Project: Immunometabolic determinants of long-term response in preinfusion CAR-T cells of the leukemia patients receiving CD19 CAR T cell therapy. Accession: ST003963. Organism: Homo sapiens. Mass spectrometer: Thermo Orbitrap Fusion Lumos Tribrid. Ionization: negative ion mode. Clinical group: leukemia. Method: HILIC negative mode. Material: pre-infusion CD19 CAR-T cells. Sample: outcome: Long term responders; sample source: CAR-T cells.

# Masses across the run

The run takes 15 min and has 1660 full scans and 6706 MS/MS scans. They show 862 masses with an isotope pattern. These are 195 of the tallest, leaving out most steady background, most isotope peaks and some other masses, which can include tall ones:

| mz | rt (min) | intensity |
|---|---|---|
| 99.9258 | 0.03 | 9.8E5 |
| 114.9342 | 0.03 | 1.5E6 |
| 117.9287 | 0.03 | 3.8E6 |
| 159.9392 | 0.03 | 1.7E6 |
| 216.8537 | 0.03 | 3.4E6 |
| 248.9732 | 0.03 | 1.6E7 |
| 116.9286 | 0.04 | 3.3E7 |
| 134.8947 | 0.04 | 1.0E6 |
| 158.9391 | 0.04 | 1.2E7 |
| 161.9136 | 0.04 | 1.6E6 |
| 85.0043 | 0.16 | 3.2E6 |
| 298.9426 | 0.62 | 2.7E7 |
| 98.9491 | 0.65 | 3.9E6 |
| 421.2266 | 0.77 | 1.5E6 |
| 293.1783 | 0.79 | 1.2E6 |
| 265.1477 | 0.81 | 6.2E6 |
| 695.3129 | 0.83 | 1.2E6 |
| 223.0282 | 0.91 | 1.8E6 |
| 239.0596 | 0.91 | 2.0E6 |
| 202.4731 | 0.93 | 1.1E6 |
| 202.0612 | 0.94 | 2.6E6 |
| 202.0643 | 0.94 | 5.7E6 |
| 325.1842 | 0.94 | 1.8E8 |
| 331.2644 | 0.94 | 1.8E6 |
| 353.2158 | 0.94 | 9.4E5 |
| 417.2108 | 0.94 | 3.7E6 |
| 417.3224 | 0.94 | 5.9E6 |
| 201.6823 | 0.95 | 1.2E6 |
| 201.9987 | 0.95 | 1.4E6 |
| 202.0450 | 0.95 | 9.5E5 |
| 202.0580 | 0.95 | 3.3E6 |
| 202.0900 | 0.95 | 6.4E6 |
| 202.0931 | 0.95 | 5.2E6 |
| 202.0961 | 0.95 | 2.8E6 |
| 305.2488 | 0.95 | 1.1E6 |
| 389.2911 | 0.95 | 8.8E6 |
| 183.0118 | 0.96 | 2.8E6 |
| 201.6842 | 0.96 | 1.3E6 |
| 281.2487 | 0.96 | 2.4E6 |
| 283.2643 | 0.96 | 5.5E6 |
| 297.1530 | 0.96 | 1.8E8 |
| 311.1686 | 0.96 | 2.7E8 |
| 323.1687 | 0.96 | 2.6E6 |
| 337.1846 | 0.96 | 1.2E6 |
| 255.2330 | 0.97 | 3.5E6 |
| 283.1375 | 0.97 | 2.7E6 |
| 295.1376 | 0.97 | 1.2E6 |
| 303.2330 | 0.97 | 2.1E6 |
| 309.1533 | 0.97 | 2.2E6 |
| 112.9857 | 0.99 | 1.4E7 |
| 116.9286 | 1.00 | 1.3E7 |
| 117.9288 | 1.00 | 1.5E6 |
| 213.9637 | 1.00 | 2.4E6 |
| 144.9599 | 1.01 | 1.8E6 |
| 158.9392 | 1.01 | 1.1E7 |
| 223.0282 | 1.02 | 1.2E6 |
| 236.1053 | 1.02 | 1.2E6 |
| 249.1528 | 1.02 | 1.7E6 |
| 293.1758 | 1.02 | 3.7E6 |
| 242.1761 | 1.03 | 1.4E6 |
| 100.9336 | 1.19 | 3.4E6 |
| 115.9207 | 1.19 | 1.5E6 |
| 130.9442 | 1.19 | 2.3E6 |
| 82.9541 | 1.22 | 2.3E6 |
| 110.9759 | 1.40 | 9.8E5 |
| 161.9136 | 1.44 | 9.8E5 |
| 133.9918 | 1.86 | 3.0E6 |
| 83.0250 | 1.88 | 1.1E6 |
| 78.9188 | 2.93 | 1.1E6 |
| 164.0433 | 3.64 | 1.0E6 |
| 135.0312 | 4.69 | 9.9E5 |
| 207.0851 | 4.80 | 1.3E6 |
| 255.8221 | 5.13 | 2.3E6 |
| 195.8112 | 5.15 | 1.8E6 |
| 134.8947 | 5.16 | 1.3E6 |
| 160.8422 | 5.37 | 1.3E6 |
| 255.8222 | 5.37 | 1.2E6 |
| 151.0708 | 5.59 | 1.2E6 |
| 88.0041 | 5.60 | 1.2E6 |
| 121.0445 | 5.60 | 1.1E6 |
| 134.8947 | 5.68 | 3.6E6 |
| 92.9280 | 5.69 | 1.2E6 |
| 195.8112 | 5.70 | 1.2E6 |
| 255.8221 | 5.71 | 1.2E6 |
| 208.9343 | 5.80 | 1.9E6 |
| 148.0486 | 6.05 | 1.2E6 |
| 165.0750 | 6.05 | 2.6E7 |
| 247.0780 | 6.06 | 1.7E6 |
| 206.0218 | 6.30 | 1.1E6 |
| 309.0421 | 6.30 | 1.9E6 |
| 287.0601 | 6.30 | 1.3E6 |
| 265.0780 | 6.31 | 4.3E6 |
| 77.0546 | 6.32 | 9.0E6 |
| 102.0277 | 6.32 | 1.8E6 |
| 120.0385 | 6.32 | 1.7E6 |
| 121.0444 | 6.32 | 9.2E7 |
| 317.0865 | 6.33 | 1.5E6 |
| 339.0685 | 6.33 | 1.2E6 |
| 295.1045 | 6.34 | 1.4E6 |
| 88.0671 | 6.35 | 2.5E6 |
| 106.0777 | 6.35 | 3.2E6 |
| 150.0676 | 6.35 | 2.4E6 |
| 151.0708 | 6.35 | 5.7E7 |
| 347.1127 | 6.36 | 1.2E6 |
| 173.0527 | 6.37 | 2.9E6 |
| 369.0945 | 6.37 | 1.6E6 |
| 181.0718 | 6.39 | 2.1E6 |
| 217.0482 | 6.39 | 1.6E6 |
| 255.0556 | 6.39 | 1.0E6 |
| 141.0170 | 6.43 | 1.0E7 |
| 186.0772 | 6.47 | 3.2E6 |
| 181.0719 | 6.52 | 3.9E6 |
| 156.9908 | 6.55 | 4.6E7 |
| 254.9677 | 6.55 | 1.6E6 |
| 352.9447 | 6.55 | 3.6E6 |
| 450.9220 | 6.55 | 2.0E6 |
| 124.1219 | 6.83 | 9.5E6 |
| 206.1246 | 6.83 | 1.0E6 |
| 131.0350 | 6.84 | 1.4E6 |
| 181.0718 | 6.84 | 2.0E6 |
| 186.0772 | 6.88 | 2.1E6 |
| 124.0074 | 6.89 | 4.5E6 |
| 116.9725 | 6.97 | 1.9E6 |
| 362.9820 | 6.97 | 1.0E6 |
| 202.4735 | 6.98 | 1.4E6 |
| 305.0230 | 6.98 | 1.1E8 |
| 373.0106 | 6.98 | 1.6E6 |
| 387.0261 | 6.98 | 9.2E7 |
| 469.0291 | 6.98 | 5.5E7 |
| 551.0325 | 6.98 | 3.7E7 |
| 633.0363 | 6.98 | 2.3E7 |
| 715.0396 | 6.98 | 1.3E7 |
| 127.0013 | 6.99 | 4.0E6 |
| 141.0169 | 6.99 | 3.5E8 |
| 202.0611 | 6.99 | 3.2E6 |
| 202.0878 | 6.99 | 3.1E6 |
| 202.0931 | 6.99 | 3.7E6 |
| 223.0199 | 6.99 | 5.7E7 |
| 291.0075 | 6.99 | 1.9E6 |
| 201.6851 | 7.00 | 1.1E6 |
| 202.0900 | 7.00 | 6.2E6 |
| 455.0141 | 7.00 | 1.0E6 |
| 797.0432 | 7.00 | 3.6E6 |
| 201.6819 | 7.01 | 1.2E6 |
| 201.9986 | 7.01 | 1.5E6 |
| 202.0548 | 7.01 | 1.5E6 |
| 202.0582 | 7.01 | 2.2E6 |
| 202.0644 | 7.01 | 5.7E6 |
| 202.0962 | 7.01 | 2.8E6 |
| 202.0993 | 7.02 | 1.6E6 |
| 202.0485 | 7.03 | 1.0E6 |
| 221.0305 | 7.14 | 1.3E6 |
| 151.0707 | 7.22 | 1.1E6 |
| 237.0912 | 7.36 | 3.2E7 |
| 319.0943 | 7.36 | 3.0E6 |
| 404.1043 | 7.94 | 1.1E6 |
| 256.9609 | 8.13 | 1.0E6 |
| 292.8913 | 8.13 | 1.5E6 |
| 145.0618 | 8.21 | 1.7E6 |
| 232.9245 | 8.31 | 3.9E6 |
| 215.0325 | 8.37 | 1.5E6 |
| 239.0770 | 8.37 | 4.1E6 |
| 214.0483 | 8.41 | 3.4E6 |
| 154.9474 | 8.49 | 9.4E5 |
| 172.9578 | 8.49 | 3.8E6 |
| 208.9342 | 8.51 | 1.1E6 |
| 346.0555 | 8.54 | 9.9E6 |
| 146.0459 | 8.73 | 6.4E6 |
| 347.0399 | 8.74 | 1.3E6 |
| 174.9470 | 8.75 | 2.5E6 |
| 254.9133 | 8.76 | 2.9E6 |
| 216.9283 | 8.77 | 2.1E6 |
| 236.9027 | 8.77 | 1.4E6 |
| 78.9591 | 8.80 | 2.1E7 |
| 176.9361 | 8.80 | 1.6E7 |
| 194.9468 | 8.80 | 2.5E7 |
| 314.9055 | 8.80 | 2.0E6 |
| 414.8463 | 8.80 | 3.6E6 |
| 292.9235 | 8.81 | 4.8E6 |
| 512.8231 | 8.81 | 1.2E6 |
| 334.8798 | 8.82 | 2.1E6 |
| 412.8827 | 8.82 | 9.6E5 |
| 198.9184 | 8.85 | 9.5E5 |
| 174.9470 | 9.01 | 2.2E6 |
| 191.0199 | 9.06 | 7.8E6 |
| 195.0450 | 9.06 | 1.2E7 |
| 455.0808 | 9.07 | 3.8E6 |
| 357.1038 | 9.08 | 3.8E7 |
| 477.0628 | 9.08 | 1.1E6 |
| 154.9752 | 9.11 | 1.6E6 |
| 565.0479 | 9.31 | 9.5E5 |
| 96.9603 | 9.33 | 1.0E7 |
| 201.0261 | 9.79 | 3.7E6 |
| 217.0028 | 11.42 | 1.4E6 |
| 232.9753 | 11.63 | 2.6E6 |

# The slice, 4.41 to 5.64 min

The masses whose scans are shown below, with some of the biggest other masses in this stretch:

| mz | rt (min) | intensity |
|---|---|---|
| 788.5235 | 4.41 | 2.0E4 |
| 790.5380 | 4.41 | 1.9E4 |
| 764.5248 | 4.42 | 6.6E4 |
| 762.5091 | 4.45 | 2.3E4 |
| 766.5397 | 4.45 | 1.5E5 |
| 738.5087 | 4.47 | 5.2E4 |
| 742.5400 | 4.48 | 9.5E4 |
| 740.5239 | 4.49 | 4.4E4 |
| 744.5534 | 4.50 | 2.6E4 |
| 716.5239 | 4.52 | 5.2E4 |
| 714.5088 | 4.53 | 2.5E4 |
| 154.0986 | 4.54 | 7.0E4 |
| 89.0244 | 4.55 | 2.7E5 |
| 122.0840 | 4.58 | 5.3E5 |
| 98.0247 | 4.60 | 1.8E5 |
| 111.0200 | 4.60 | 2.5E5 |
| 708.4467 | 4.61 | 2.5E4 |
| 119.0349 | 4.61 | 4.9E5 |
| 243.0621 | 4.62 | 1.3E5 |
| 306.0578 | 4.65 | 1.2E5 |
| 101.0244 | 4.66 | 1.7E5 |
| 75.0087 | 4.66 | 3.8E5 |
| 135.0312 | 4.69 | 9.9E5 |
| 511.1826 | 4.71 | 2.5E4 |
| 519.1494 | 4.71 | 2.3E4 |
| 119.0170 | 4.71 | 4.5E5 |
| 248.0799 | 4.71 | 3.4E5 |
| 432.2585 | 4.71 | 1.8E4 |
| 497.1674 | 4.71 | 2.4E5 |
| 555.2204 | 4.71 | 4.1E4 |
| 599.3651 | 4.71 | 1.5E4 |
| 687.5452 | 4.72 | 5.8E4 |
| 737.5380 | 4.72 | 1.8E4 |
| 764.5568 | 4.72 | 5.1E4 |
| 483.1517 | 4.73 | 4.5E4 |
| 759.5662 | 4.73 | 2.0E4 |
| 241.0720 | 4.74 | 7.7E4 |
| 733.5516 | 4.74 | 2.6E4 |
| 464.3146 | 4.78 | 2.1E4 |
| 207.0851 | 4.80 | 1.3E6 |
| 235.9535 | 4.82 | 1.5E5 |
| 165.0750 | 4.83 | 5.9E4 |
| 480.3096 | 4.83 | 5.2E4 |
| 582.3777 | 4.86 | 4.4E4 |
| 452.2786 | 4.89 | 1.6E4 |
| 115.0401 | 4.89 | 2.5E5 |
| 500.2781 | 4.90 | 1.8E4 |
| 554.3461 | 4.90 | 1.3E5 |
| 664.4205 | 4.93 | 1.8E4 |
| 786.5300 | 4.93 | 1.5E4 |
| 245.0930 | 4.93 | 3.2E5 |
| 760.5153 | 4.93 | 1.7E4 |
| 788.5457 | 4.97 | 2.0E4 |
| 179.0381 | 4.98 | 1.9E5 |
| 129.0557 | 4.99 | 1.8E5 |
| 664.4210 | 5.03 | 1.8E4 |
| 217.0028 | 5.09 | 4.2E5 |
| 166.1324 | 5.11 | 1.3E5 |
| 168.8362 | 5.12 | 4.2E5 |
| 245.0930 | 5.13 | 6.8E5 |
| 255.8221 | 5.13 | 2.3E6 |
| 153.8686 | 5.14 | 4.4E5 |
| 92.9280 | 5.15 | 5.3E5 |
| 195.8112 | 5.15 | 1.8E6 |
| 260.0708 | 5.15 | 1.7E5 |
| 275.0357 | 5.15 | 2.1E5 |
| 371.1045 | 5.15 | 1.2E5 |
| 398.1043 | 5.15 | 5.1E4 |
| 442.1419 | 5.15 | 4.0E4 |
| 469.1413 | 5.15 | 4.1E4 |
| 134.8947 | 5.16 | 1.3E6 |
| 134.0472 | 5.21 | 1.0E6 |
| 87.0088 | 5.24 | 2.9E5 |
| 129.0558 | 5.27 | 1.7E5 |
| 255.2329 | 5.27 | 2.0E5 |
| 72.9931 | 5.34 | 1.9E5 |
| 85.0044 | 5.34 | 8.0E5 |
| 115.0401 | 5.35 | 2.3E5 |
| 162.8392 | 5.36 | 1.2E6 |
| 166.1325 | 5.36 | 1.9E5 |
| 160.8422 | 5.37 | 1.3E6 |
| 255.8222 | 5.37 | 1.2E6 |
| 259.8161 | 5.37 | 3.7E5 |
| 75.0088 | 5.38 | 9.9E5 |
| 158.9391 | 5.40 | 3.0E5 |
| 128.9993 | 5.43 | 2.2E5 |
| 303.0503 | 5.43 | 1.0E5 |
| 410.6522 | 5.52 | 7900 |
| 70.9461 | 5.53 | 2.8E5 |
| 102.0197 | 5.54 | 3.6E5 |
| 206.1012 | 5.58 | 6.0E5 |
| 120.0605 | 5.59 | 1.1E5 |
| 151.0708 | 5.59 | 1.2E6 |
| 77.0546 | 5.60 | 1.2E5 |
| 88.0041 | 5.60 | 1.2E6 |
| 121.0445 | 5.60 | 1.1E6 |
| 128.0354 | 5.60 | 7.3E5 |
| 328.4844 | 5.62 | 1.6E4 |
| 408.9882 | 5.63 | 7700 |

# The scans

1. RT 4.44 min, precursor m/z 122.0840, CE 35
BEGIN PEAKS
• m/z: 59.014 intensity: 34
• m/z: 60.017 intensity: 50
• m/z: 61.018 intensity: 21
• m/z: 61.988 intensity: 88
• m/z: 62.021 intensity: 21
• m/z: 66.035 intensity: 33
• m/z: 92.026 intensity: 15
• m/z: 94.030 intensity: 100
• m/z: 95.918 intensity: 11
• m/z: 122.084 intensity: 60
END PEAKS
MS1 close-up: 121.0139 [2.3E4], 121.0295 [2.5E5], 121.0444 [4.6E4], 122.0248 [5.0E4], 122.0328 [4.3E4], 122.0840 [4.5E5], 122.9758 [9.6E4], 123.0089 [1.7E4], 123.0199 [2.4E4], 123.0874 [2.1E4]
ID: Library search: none. No confident formula. Fragments with one fitting formula: 66.035 C4H4N-.

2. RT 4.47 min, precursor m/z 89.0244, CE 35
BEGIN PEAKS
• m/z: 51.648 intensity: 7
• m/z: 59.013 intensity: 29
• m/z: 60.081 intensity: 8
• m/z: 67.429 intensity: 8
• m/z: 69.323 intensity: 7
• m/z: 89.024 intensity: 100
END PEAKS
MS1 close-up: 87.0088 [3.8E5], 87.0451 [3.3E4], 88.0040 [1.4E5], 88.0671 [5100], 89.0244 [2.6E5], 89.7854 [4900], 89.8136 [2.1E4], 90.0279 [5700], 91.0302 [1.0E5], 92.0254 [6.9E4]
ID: Ion formula C3H5O3-; adduct and structure open. A better scan would help confirm this.

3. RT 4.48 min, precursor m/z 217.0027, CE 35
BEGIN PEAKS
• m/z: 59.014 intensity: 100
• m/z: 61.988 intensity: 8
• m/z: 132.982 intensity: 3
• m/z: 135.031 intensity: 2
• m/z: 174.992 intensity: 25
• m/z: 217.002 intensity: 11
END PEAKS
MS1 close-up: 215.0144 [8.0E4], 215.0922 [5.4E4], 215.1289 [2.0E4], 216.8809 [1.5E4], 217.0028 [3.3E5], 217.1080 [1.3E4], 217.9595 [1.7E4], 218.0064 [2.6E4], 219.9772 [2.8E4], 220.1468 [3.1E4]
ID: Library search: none. No confident formula. Mass differences fit C2H2O to 174.992. Fragments with one fitting formula: 59.014 C2H3O2-.

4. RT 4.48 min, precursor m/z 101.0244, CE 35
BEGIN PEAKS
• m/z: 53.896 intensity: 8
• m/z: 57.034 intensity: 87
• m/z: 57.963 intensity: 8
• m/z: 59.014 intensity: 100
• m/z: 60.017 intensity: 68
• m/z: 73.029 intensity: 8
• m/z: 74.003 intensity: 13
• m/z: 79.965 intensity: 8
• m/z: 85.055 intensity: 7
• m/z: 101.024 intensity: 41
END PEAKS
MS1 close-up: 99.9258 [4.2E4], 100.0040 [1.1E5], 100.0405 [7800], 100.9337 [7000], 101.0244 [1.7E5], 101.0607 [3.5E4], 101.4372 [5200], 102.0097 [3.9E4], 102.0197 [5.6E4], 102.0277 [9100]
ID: Ion formula C4H5O3-; adduct and structure open. A better scan would help confirm this.
Annotated peaks:
57.034 = C3H5O-
59.014 = C2H3O2-
73.029 = C3H5O2-
101.024 = C4H5O3- (precursor)

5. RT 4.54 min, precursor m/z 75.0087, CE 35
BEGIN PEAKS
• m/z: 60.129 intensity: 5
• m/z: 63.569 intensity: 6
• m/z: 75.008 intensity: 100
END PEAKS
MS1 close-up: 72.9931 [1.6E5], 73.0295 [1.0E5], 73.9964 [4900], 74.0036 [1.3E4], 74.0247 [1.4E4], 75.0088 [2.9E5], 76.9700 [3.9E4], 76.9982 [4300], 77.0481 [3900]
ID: Ion formula C2H3O3-; adduct and structure open. A better scan would help confirm this.

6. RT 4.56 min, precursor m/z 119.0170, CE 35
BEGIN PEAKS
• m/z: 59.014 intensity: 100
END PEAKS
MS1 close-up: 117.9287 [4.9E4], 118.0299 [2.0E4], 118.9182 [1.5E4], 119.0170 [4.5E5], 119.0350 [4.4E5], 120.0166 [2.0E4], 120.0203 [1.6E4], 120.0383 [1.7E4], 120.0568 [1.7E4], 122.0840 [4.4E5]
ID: Ion C4H7O2S-, likely [M-H]- of C4H8O2S; structure open. A better scan would help confirm this. The spectrum may be mixed.
Annotated peaks:
59.014 = C2H3O2-
Ranked candidates for C4H8O2S [M-H]-:
0.25 3-(Methylthio)propionic acid, CSCCC(=O)O
0.03 2-sulfanylethyl acetate, CC(=O)OCCS
0.72 something else

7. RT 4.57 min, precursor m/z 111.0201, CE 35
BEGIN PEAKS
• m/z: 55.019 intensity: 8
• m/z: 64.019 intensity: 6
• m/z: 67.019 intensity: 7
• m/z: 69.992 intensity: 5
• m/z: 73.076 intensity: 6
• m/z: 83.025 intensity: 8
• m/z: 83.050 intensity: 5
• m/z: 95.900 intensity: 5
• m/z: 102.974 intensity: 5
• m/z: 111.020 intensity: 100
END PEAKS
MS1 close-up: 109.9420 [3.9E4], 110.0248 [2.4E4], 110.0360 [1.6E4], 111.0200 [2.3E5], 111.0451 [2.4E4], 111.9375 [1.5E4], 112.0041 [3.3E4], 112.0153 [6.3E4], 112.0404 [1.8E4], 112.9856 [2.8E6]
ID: Ion C4H3N2O2-, likely [M-H]- of C4H4N2O2; structure open.

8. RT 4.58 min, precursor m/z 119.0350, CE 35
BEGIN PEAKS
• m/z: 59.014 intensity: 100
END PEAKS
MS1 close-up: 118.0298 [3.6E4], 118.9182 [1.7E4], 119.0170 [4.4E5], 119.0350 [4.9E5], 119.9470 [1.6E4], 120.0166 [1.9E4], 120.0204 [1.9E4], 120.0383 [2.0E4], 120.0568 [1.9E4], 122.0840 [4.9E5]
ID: Ion formula C4H7O4-; adduct and structure open. A better scan would help confirm this. The spectrum may be mixed.
Annotated peaks:
59.014 = C2H3O2-

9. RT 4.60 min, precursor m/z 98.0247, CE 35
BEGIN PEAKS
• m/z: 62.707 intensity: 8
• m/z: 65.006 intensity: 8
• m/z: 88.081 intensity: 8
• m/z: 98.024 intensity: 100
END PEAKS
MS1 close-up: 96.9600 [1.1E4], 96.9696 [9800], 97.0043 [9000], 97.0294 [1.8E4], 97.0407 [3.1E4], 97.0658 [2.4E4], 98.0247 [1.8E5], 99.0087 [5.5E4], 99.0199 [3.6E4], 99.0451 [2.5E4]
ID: Ion formula C4H4NO2-; adduct and structure open. A better scan would help confirm this.

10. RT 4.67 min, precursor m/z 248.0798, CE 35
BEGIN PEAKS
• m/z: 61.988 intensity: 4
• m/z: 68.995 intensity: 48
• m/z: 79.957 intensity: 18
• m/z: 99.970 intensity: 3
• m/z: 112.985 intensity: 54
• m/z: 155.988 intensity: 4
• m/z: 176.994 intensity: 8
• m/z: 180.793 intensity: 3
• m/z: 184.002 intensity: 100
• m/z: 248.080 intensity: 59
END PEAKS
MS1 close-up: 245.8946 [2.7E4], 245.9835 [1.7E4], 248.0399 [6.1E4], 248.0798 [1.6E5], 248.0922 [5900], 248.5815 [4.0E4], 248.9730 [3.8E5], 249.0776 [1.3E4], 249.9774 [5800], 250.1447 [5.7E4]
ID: Likely multiply charged ion. This ion alone may not settle the call.

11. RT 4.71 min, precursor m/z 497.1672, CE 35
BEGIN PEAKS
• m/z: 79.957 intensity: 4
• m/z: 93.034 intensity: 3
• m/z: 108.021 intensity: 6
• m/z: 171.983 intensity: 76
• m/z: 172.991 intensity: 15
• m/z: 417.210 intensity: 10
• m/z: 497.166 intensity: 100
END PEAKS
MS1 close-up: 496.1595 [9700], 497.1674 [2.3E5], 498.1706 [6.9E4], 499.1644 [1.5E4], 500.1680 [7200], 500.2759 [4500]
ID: Ion C24H33O7S2-, likely [M-H]- of C24H34O7S2; structure open. Likely class: Benzene and substituted derivatives.
Annotated peaks:
93.034 = C6H5O-
171.983 = C6H4O4S-•
172.991 = C6H5O4S-
417.210 = C24H33O4S-
497.166 = C24H33O7S2- (precursor)
Ranked candidates for C24H34O7S2 [M-H]-:
0.22 4-dodecyl-2-(4-sulfophenoxy)benzenesulfonic acid, CCCCCCCCCCCCc1ccc(S(=O)(=O)O)c(Oc2ccc(S(=O)(=O)O)cc2)c1
0.07 2-dodecyl-4-(4-sulfophenoxy)benzenesulfonic acid, CCCCCCCCCCCCc1cc(Oc2ccc(S(=O)(=O)O)cc2)ccc1S(=O)(=O)O
0.07 2-dodecyl-6-(4-sulfophenoxy)benzenesulfonic acid, CCCCCCCCCCCCc1cccc(Oc2ccc(S(=O)(=O)O)cc2)c1S(=O)(=O)O
0.05 2-dodecyl-3-(2-sulfophenoxy)benzenesulfonic acid, CCCCCCCCCCCCc1c(Oc2ccccc2S(=O)(=O)O)cccc1S(=O)(=O)O
0.04 5-dodecyl-2-(4-sulfophenoxy)benzenesulfonic acid, CCCCCCCCCCCCc1ccc(Oc2ccc(S(=O)(=O)O)cc2)c(S(=O)(=O)O)c1
0.55 something else

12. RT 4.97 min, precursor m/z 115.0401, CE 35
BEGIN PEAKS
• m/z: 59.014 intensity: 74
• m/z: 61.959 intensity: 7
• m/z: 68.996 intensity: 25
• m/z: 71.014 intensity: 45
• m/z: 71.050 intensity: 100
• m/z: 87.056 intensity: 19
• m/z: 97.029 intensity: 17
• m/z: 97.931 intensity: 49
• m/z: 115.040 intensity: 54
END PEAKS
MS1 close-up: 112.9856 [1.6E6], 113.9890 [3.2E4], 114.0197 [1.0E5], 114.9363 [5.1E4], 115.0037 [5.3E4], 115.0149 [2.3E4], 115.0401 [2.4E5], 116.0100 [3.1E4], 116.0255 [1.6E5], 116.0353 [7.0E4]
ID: Ion formula C5H7O3-; adduct and structure open.
Annotated peaks:
59.014 = C2H3O2-
71.014 = C3H3O2-
71.050 = C4H7O-
97.029 = C5H5O2-
115.040 = C5H7O3- (precursor)

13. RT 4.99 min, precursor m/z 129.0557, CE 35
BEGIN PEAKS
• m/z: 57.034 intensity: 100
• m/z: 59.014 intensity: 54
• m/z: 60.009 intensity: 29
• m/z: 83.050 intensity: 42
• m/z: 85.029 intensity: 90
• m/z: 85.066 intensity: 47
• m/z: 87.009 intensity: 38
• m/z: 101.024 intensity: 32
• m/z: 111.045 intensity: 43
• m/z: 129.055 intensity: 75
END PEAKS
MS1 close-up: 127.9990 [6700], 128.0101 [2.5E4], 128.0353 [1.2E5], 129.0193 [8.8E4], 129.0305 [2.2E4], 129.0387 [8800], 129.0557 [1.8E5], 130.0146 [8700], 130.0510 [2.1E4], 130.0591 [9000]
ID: Ion formula C6H9O3-; adduct and structure open.
Annotated peaks:
57.034 = C3H5O-
59.014 = C2H3O2-
83.050 = C5H7O-
85.029 = C4H5O2-
85.066 = C5H9O-
87.009 = C3H3O3-
101.024 = C4H5O3-
111.045 = C6H7O2-
129.055 = C6H9O3- (precursor)

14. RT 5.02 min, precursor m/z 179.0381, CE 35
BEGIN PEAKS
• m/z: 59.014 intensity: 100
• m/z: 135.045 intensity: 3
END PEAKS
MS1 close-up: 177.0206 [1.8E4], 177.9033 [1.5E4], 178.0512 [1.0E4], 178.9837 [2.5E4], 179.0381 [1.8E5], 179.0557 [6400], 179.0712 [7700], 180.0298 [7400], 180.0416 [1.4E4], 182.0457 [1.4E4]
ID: Ion C6H11O4S-, likely [M-H]- of C6H12O4S; structure open.
Annotated peaks:
59.014 = C2H3O2-

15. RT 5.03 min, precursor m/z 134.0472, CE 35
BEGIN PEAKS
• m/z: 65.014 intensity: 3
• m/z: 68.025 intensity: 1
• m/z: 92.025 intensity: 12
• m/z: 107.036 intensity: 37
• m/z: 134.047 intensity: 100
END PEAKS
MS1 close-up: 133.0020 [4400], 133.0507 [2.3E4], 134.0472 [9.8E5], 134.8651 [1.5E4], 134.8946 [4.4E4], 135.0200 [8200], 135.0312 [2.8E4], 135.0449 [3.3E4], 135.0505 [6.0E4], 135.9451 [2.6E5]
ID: [M-H]- of C5H5N5: Adenine, Nc1nc[nH]c2ncnc1-2.
Annotated peaks:
65.014 = C3HN2-
92.025 = C4H2N3-
107.036 = C4H3N4-
134.047 = C5H4N5- (precursor)
Ranked candidates for C5H5N5 [M-H]-:
0.95 Adenine, Nc1nc[nH]c2ncnc1-2
0.05 something else

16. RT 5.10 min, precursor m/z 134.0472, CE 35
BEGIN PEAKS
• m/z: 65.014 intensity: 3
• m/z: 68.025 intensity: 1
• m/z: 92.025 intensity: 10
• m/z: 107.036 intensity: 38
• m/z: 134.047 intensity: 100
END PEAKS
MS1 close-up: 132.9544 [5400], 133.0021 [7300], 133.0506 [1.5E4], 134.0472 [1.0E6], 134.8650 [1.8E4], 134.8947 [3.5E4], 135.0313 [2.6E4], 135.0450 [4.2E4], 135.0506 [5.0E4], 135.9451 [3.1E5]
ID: [M-H]- of C5H5N5: Adenine, Nc1nc[nH]c2ncnc1-2.
Annotated peaks:
65.014 = C3HN2-
92.025 = C4H2N3-
107.036 = C4H3N4-
134.047 = C5H4N5- (precursor)
Ranked candidates for C5H5N5 [M-H]-:
0.95 Adenine, Nc1nc[nH]c2ncnc1-2
0.05 something else

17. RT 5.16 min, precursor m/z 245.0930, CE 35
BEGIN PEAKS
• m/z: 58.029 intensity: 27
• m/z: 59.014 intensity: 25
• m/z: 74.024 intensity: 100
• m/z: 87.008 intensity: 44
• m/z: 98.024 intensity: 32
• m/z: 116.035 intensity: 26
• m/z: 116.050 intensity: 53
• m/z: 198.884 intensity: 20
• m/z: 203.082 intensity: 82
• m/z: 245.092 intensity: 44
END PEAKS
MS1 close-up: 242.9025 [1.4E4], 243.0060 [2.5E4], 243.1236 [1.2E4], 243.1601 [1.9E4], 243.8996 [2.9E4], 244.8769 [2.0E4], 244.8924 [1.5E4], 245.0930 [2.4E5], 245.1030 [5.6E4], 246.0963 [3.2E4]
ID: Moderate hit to N-Acetyltryptophan, CC(O)=NC(Cc1c[nH]c2ccccc12)C(=O)O; C13H14N2O3 as [M-H]-. The formula is firmer than the structure. Compound class: Organic acids and derivatives > Carboxylic acids and derivatives.
Annotated peaks:
58.029 = C2H4NO-
74.024 = C2H4NO2-
98.024 = C4H4NO2-
116.035 = C4H6NO3-
116.050 = C8H6N-
203.082 = C11H11N2O2-
245.092 = C13H13N2O3- (precursor)

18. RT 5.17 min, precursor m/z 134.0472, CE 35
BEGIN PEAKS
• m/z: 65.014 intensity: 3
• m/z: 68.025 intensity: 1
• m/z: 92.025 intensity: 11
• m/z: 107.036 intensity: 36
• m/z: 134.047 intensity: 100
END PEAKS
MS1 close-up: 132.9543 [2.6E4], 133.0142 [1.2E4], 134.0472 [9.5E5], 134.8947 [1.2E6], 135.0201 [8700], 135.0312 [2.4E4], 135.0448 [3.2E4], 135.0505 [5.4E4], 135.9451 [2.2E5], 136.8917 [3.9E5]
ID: Ion formula C5H4N5-; adduct and structure open.
Annotated peaks:
65.014 = C3HN2-
92.025 = C4H2N3-
107.036 = C4H3N4-
134.047 = C5H4N5- (precursor)

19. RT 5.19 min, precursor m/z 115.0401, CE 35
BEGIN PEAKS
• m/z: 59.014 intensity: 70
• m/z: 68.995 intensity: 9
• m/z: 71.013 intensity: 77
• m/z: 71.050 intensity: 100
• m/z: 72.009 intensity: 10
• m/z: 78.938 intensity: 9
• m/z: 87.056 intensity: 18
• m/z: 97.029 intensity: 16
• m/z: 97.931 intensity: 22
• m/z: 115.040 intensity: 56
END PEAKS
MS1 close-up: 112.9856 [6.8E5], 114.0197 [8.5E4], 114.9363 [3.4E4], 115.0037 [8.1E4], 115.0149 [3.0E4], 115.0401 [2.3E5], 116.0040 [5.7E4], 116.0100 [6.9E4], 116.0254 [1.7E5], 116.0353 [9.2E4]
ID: Ion formula C5H7O3-; adduct and structure open.
Annotated peaks:
59.014 = C2H3O2-
71.013 = C3H3O2-
71.050 = C4H7O-
97.029 = C5H5O2-
115.040 = C5H7O3- (precursor)

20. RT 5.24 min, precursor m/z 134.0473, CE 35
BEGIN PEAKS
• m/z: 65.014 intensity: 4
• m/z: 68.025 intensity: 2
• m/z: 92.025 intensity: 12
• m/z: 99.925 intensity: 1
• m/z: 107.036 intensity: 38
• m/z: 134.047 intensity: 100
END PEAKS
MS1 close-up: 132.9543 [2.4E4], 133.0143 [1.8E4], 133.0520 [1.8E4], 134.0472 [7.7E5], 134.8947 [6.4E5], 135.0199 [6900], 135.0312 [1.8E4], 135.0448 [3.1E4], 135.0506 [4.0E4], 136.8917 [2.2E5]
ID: [M-H]- of C5H5N5: Adenine, Nc1nc[nH]c2ncnc1-2.
Annotated peaks:
65.014 = C3HN2-
92.025 = C4H2N3-
107.036 = C4H3N4-
134.047 = C5H4N5- (precursor)
Ranked candidates for C5H5N5 [M-H]-:
0.95 Adenine, Nc1nc[nH]c2ncnc1-2
0.05 something else

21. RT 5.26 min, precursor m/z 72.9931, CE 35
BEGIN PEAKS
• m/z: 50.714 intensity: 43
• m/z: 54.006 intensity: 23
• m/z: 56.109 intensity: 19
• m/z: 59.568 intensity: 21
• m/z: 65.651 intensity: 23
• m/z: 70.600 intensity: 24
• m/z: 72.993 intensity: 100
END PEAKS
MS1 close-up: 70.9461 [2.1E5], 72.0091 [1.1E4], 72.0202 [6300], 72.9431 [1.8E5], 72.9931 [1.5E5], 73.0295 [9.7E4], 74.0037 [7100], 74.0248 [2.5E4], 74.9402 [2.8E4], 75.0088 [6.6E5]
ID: Ion formula C2HO3-; adduct and structure open. A better scan would help confirm this. Much of the strong signal is not assigned to this ion. The spectrum may be mixed.

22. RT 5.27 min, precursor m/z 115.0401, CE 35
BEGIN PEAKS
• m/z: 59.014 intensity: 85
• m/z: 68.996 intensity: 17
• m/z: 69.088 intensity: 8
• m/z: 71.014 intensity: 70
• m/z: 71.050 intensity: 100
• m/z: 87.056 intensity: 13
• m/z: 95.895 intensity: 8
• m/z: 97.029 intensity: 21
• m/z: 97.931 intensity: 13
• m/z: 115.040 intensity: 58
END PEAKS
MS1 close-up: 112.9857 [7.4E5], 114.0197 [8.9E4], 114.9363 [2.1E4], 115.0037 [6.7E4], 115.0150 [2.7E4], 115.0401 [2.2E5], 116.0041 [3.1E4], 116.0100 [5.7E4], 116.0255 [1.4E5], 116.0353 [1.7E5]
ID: Ion formula C5H7O3-; adduct and structure open.
Annotated peaks:
59.014 = C2H3O2-
71.014 = C3H3O2-
71.050 = C4H7O-
97.029 = C5H5O2-
115.040 = C5H7O3- (precursor)

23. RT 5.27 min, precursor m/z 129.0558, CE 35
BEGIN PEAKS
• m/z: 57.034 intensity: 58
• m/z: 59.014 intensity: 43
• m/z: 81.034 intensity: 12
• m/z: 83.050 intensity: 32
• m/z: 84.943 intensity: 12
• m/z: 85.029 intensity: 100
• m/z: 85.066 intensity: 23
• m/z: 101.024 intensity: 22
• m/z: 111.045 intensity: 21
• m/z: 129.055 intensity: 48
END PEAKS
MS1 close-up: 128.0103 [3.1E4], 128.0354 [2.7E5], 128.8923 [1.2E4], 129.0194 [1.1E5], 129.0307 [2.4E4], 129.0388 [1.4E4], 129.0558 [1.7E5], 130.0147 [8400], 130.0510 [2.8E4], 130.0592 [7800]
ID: Ion formula C6H9O3-; adduct and structure open.
Annotated peaks:
57.034 = C3H5O-
59.014 = C2H3O2-
81.034 = C5H5O-
83.050 = C5H7O-
85.029 = C4H5O2-
85.066 = C5H9O-
101.024 = C4H5O3-
111.045 = C6H7O2-
129.055 = C6H9O3- (precursor)

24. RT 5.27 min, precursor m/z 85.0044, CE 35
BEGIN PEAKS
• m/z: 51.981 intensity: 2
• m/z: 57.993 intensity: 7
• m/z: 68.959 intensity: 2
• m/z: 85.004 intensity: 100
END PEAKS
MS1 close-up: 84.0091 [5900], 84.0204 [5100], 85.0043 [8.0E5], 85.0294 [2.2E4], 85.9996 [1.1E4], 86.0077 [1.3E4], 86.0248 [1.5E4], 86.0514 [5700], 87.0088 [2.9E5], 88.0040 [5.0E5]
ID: Ion C2HN2O2-, likely [M-H]- of C2H2N2O2; structure open.
Annotated peaks:
57.993 = CNO2-
85.004 = C2HN2O2- (precursor)

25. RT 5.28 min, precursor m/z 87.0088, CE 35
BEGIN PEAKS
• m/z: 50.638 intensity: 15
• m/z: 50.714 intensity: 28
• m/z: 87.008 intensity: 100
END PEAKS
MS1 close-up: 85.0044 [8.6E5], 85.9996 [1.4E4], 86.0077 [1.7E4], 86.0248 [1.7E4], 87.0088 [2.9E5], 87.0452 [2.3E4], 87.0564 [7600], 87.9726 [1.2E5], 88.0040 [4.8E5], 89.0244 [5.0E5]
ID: Ion formula C3H3O3-; adduct and structure open. A better scan would help confirm this.

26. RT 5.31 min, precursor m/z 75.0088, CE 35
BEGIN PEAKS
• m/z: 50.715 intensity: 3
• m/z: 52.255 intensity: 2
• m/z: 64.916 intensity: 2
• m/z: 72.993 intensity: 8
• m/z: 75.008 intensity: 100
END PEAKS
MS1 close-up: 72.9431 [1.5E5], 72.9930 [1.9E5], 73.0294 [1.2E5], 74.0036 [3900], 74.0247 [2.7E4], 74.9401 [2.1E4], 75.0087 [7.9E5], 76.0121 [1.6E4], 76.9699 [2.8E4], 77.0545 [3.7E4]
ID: Ion formula C2H3O3-; adduct and structure open. A better scan would help confirm this.

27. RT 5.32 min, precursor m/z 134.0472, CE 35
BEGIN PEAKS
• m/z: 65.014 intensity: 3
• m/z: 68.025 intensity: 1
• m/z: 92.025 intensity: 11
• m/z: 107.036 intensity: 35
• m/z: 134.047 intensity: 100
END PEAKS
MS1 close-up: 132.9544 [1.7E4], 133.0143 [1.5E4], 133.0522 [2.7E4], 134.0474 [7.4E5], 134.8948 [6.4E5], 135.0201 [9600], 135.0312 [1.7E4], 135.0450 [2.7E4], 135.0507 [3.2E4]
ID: Ion formula C5H4N5-; adduct and structure open.
Annotated peaks:
65.014 = C3HN2-
92.025 = C4H2N3-
107.036 = C4H3N4-
134.047 = C5H4N5- (precursor)

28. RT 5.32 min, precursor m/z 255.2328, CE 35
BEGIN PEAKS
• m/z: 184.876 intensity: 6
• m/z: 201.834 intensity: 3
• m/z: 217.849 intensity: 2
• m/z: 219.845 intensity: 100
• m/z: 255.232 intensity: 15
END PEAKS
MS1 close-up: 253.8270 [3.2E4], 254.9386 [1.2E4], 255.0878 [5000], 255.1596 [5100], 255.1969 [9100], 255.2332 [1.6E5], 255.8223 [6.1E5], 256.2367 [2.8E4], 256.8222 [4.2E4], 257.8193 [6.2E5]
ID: Tentative composition C16H31O2-. The call may need more than this one scan. Much of the strong signal is not assigned to this ion. The spectrum may be mixed.

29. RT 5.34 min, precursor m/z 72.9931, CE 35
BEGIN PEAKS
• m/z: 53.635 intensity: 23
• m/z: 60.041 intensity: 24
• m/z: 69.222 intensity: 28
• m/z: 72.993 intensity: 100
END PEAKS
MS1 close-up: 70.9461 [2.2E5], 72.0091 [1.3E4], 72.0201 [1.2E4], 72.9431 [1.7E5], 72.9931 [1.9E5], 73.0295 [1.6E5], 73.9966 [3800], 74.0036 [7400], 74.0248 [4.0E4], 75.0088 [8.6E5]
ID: Ion formula C2HO3-; adduct and structure open. A better scan would help confirm this. The spectrum may be mixed.

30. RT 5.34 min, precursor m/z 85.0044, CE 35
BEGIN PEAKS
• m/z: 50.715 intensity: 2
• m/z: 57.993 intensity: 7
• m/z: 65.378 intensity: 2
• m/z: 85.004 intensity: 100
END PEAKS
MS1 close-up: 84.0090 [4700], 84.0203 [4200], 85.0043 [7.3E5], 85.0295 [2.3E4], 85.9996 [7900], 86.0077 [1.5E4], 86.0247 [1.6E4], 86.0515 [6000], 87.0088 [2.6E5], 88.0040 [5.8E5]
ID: Ion C2HN2O2-, likely [M-H]- of C2H2N2O2; structure open. A better scan would help confirm this.
Annotated peaks:
57.993 = CNO2-
85.004 = C2HN2O2- (precursor)

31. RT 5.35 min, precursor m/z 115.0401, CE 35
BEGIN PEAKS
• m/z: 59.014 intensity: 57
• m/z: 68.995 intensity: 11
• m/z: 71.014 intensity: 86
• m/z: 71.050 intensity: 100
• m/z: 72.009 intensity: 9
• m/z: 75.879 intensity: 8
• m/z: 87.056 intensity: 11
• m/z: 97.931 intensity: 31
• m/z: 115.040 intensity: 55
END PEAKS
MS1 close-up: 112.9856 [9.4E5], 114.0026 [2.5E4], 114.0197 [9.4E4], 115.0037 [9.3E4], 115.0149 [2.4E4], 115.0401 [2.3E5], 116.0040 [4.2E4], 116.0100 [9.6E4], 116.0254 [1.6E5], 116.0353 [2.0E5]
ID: Ion formula C5H7O3-; adduct and structure open.
Annotated peaks:
59.014 = C2H3O2-
71.014 = C3H3O2-
71.050 = C4H7O-
115.040 = C5H7O3- (precursor)

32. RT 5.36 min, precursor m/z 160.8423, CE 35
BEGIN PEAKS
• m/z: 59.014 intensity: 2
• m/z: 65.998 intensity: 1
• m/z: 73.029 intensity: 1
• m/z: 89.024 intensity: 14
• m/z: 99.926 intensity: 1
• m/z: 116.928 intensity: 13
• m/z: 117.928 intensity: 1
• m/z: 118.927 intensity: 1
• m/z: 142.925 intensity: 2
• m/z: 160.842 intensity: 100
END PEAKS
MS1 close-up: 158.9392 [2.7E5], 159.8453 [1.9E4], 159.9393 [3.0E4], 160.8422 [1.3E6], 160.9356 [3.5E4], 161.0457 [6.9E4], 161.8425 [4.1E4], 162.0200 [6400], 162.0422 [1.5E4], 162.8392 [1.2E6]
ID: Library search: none. No confident formula.

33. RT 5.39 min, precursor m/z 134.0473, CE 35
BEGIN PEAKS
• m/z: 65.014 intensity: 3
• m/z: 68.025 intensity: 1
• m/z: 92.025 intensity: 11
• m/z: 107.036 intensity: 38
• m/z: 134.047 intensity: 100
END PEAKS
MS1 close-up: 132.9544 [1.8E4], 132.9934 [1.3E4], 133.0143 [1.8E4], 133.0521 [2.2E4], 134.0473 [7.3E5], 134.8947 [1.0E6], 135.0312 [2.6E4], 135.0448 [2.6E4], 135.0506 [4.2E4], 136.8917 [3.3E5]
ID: Level 2: Adenine | C5H5N5 | [M-H]- | c1(N)ncnc2[nH]cnc12. Compound class: Organoheterocyclic compounds > Imidazopyrimidines.
Annotated peaks:
65.014 = C3HN2-
92.025 = C4H2N3-
107.036 = C4H3N4-
134.047 = C5H4N5- (precursor)

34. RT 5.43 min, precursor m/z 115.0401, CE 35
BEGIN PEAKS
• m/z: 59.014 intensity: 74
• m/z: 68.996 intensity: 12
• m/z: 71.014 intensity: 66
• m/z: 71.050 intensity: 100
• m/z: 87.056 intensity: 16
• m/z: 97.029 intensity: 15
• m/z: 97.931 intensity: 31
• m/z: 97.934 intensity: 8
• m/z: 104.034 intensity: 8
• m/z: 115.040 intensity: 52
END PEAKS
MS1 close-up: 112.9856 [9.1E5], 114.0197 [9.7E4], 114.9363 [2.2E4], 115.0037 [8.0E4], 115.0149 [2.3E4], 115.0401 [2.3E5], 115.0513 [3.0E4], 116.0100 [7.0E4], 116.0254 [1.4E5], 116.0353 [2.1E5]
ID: Ion formula C5H7O3-; adduct and structure open.
Annotated peaks:
59.014 = C2H3O2-
71.014 = C3H3O2-
71.050 = C4H7O-
97.029 = C5H5O2-
115.040 = C5H7O3- (precursor)

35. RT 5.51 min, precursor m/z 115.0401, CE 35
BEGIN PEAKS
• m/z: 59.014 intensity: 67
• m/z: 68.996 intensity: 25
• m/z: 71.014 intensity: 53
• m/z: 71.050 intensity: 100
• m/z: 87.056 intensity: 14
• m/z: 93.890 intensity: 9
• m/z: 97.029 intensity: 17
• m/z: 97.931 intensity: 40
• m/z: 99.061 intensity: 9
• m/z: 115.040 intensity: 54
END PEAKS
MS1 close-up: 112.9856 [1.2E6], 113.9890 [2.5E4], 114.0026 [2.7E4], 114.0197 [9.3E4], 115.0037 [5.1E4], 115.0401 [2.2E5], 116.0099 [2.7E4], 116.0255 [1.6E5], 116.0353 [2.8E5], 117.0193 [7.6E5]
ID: Ion formula C5H7O3-; adduct and structure open.
Annotated peaks:
59.014 = C2H3O2-
71.014 = C3H3O2-
71.050 = C4H7O-
97.029 = C5H5O2-
115.040 = C5H7O3- (precursor)

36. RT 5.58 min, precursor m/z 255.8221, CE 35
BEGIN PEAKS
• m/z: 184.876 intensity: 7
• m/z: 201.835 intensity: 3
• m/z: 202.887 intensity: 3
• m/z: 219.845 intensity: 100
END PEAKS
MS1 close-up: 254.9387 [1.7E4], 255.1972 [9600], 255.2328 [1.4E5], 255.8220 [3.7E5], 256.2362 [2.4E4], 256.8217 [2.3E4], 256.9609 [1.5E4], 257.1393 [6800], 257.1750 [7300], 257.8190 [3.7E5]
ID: Likely inorganic or metal-containing ion.

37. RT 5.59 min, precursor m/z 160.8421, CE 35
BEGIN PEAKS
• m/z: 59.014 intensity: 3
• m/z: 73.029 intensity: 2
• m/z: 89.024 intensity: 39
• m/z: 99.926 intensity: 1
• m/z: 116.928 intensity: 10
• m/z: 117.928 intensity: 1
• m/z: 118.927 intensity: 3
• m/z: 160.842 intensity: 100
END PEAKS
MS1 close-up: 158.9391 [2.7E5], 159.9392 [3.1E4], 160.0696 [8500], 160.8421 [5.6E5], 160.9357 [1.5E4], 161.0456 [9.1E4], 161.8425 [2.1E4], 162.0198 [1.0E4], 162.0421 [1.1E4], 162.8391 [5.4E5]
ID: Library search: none. No confident formula.

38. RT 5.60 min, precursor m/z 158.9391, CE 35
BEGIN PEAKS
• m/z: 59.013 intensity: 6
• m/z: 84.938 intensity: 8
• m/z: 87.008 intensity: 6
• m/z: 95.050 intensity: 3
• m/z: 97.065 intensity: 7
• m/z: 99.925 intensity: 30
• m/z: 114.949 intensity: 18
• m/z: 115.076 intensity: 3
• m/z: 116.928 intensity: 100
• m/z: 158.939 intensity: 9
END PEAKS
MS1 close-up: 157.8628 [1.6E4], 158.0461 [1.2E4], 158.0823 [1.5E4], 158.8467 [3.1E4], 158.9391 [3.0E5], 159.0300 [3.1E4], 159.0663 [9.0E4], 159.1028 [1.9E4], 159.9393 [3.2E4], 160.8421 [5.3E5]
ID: Likely inorganic or metal-containing ion.

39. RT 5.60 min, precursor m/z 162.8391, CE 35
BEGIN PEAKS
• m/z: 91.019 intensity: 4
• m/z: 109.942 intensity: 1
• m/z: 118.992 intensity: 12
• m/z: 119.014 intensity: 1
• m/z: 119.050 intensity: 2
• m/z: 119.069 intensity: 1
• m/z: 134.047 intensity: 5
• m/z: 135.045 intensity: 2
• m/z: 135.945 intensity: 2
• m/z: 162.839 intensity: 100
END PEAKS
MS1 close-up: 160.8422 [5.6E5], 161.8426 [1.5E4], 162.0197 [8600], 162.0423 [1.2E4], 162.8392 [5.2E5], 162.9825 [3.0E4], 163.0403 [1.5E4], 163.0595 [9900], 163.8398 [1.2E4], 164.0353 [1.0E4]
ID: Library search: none. No confident formula.

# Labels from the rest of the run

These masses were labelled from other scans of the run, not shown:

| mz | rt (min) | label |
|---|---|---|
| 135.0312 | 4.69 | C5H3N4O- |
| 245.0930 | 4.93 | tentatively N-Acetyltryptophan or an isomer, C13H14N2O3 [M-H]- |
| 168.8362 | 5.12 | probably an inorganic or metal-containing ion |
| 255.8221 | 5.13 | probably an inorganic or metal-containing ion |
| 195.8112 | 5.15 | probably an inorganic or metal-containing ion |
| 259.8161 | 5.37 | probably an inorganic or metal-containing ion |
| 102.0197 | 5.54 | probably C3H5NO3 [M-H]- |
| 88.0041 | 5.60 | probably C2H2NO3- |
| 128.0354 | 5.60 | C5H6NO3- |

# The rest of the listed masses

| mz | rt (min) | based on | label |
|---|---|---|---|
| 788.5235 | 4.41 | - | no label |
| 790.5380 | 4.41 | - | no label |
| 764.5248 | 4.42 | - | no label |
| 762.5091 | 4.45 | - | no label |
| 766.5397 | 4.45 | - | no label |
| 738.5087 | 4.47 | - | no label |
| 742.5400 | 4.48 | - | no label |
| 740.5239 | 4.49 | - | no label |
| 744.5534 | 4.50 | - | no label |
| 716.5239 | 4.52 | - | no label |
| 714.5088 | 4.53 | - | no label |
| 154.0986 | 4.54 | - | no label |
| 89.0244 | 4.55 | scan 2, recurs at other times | probably C3H5O3- (perhaps background, or a peak's tail) |
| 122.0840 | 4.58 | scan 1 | no label |
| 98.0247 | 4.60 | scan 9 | probably C4H4NO2- |
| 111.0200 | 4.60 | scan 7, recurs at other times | probably C4H4N2O2 [M-H]- (perhaps background, or a peak's tail) |
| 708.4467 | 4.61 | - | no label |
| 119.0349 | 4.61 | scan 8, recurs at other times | probably C4H7O4- (the spectrum may be mixed) (perhaps background, or a peak's tail) |
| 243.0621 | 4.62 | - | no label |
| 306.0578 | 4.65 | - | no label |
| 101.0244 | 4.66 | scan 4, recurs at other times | probably C4H5O3- (perhaps background, or a peak's tail) |
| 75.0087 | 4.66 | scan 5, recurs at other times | probably C2H3O3- (perhaps background, or a peak's tail) |
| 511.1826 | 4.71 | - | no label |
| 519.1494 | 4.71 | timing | probably [M+Na-2H]- of the molecule that gives 497.1674 (C24H34O7S2) |
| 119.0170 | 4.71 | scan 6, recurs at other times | probably C4H8O2S [M-H]- (the spectrum may be mixed) (perhaps background, or a peak's tail) |
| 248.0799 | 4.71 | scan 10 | probably a multiply charged ion |
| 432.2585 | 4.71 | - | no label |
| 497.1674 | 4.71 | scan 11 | probably C24H34O7S2 [M-H]- |
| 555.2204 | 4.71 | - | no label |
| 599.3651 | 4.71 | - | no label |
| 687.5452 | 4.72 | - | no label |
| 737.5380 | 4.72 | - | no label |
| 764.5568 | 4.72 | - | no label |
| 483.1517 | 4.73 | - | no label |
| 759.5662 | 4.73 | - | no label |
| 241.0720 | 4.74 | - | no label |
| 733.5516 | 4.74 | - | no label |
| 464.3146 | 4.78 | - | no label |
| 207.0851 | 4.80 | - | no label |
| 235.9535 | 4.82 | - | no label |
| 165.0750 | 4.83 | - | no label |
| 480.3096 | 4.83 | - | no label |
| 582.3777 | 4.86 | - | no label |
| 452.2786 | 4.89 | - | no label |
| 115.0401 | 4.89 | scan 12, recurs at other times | C5H7O3- (perhaps background, or a peak's tail) |
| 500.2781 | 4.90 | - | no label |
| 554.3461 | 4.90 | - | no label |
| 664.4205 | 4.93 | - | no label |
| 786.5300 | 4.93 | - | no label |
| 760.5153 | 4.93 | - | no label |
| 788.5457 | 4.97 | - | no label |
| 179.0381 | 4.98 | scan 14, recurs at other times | probably C6H12O4S [M-H]- (perhaps background, or a peak's tail) |
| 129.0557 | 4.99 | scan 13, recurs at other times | C6H9O3- (perhaps background, or a peak's tail) |
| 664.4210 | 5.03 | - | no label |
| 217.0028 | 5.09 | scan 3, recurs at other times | no label (perhaps background, or a peak's tail) |
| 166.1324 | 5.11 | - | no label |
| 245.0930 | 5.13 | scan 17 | tentatively N-Acetyltryptophan or an isomer, C13H14N2O3 [M-H]- |
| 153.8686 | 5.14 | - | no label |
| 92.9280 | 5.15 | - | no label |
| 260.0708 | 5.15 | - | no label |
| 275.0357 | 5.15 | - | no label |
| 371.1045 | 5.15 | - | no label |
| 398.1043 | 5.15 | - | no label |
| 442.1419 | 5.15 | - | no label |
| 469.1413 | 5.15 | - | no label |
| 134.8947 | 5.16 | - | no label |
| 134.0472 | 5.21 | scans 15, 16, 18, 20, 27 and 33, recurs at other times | Adenine, C5H5N5 [M-H]- (perhaps background, or a peak's tail) |
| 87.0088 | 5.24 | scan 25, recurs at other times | probably C3H3O3- (perhaps background, or a peak's tail) |
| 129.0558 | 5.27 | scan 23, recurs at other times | C6H9O3- (perhaps background, or a peak's tail) |
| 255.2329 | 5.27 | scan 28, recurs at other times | tentatively C16H31O2- (the spectrum may be mixed) (perhaps background, or a peak's tail) |
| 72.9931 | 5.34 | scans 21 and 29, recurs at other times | probably C2HO3- (the spectrum may be mixed) (perhaps background, or a peak's tail) |
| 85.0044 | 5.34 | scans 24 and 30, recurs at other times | probably C2H2N2O2 [M-H]- (perhaps background, or a peak's tail) |
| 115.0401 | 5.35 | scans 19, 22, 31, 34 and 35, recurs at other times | C5H7O3- (perhaps background, or a peak's tail) |
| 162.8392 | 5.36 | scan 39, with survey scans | probably an isotope peak of 160.8422 |
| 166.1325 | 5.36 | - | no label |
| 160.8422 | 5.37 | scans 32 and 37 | no label |
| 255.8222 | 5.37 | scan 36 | probably an inorganic or metal-containing ion |
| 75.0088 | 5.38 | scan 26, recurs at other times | probably C2H3O3- (perhaps background, or a peak's tail) |
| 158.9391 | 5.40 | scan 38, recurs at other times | probably an inorganic or metal-containing ion (perhaps background, or a peak's tail) |
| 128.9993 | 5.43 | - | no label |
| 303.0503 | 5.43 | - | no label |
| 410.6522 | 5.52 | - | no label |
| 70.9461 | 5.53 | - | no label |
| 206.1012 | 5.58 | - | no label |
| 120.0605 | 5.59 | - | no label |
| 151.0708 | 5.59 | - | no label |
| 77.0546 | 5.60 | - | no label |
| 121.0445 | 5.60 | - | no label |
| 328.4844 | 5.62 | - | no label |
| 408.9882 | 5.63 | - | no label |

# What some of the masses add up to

- At 4.71 min, 2 masses probably come from one molecule, C24H34O7S2: 497.1674 [M-H]- and 519.1494 [M+Na-2H]-.